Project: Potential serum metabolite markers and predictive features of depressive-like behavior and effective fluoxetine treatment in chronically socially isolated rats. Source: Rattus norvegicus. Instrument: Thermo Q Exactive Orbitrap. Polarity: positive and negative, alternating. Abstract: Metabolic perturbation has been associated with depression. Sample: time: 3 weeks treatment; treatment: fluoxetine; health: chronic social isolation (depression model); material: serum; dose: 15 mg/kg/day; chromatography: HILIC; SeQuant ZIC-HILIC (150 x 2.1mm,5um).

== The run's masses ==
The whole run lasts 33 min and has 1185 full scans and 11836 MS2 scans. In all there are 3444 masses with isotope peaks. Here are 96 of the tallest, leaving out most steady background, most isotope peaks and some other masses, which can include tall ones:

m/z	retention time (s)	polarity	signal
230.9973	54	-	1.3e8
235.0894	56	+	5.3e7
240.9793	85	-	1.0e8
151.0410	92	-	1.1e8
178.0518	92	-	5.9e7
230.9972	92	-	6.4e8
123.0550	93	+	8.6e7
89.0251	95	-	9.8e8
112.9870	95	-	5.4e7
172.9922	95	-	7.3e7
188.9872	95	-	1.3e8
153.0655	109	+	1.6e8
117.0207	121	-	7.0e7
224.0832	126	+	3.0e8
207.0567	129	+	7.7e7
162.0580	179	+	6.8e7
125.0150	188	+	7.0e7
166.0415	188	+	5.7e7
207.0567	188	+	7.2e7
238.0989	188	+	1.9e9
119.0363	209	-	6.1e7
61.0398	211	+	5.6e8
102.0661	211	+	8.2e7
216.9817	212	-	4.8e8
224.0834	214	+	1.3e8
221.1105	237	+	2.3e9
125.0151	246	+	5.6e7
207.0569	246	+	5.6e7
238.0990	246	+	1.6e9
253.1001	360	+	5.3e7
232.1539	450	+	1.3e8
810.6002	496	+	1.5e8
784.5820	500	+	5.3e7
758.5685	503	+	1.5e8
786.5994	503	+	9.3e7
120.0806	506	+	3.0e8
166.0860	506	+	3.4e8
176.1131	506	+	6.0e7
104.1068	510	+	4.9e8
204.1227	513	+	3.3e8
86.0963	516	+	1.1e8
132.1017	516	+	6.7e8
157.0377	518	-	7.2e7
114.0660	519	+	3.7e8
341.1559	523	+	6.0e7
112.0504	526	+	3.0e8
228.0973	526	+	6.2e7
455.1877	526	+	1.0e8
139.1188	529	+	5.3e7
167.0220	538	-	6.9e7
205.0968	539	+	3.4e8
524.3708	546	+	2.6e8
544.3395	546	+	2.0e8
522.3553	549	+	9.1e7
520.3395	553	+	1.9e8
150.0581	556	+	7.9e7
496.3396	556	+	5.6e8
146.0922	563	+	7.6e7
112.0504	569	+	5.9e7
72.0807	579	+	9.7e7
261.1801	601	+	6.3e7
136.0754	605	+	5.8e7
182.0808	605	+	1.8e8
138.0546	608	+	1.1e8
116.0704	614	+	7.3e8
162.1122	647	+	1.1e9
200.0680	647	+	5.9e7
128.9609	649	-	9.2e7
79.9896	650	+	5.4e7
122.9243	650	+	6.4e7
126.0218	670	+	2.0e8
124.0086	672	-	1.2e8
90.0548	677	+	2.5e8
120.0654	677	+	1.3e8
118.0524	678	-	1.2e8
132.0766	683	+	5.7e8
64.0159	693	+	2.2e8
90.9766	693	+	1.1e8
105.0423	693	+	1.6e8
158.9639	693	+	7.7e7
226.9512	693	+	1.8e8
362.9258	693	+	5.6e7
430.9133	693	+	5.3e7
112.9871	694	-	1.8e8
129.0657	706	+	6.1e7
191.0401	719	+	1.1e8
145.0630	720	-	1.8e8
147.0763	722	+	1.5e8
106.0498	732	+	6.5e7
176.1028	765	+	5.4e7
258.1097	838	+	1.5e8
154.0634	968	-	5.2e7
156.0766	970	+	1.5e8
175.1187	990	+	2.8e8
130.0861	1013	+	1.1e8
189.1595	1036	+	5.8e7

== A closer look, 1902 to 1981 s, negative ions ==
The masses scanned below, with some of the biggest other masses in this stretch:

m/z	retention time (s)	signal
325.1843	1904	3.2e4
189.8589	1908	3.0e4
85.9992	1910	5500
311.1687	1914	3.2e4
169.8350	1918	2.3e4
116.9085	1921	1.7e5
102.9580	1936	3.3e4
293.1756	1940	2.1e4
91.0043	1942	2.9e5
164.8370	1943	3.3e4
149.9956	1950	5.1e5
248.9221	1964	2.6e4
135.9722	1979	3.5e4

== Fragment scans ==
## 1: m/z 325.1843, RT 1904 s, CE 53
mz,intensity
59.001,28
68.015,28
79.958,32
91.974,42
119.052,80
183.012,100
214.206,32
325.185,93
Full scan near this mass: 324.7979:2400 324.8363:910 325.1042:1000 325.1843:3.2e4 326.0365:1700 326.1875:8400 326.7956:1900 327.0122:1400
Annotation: C18H29O3S-; most likely C18H30O3S as [M-H]-. No structure assigned. This scan alone may not settle the call.
Ranked candidates for C18H30O3S [M-H]-: 4-dodecan-3-ylbenzenesulfonic acid, CCCCCCCCCC(CC)c1ccc(S(=O)(=O)O)cc1, p=6%; 4-dodecan-5-ylbenzenesulfonic acid, CCCCCCCC(CCCC)c1ccc(S(=O)(=O)O)cc1, p=3%; 4-dodecan-2-ylbenzenesulfonic acid, CCCCCCCCCCC(C)c1ccc(S(=O)(=O)O)cc1, p=3%; 4-dodecan-4-ylbenzenesulfonic acid, CCCCCCCCC(CCC)c1ccc(S(=O)(=O)O)cc1, p=3%; 4-dodecan-6-ylbenzenesulfonic acid, CCCCCCC(CCCCC)c1ccc(S(=O)(=O)O)cc1, p=3%; none of these, p=82%
Peak assignments: 119.052: C8H7O-; 183.012: C8H7O3S- (C10H22 lost); 325.185: precursor

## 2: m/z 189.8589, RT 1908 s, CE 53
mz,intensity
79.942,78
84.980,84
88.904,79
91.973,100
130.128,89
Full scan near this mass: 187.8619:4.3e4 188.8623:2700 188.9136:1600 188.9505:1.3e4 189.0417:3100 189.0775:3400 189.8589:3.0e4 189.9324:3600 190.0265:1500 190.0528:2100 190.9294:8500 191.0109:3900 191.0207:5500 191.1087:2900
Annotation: Reads as inorganic or metal-containing ion.

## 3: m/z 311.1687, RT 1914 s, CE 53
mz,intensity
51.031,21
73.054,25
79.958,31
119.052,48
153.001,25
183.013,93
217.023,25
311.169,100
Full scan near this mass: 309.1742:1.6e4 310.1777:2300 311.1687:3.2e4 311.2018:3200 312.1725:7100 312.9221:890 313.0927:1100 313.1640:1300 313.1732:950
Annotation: Best ion formula, uncertain: C17H27O3S-. This scan alone may not settle the call.

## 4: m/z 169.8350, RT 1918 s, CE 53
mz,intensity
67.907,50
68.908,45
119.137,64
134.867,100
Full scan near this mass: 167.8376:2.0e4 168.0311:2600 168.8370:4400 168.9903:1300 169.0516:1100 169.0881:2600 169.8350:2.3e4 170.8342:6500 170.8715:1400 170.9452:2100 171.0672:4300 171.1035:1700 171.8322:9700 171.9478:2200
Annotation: Reads as inorganic or metal-containing ion.

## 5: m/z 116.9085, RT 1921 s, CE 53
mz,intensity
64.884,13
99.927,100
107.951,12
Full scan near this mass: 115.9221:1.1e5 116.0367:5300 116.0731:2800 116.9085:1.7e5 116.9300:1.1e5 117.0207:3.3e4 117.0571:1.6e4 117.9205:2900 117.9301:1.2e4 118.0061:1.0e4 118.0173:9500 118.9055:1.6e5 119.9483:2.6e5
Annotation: Reads as inorganic or metal-containing ion. This scan alone may not settle the call. The spectrum may be mixed.

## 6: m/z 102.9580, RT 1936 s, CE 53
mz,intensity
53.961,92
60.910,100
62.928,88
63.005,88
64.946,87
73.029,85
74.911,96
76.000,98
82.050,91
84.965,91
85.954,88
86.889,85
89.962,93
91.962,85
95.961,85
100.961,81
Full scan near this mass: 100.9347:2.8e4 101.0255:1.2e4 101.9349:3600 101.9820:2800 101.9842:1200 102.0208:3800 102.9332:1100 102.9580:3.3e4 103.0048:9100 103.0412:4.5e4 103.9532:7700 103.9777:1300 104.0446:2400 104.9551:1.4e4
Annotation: Reads as inorganic or metal-containing ion. The spectrum may be mixed.

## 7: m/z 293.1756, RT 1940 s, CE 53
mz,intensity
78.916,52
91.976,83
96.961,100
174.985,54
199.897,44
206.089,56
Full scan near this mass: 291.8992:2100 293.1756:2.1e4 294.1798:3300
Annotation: Best ion formula, uncertain: C17H25O4-. Much of the strong signal is not assigned to this ion.

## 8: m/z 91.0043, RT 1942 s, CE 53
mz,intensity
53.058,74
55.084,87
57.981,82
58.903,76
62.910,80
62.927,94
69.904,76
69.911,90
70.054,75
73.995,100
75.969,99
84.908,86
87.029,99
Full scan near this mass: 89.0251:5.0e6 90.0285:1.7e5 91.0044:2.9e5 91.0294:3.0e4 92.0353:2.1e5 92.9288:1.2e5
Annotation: Reads as inorganic or metal-containing ion.

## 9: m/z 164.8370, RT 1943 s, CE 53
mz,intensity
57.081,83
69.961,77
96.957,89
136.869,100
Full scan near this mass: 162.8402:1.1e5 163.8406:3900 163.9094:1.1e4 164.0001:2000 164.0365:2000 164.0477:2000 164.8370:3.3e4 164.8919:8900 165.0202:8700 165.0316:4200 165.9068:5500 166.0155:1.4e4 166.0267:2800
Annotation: Reads as inorganic or metal-containing ion.

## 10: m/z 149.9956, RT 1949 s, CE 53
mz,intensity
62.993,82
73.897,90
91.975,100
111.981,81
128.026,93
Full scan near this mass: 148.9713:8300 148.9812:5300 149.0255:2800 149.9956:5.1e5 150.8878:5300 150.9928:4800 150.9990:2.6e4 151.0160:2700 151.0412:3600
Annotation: Reads as inorganic or metal-containing ion.

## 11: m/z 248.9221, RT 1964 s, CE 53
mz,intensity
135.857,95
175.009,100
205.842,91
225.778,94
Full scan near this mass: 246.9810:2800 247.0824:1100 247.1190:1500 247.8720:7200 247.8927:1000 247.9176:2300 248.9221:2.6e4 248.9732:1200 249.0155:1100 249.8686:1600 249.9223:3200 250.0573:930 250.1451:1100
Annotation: Reads as inorganic or metal-containing ion.

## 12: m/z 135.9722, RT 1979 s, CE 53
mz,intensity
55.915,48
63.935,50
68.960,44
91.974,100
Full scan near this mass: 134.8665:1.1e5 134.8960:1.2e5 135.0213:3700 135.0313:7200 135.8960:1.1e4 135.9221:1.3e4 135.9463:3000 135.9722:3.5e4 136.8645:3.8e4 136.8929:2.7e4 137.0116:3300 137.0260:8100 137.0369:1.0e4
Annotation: Reads as inorganic or metal-containing ion.

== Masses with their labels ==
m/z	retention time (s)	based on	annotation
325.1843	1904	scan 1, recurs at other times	probably C18H30O3S [M-H]- (perhaps background, or a peak's tail)
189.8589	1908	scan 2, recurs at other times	probably an inorganic or metal-containing ion (perhaps background, or a peak's tail)
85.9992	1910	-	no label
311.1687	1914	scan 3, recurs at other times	tentatively C17H27O3S- (perhaps background, or a peak's tail)
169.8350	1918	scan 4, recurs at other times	probably an inorganic or metal-containing ion (perhaps background, or a peak's tail)
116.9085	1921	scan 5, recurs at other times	probably an inorganic or metal-containing ion (perhaps background, or a peak's tail)
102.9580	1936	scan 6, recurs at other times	probably an inorganic or metal-containing ion (perhaps background, or a peak's tail)
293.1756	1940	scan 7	tentatively C17H25O4- (the spectrum may be mixed)
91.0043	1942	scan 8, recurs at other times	probably an inorganic or metal-containing ion (perhaps background, or a peak's tail)
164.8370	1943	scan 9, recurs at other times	probably an inorganic or metal-containing ion (perhaps background, or a peak's tail)
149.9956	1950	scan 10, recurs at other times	probably an inorganic or metal-containing ion (perhaps background, or a peak's tail)
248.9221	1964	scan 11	probably an inorganic or metal-containing ion
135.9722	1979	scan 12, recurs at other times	probably an inorganic or metal-containing ion (perhaps background, or a peak's tail)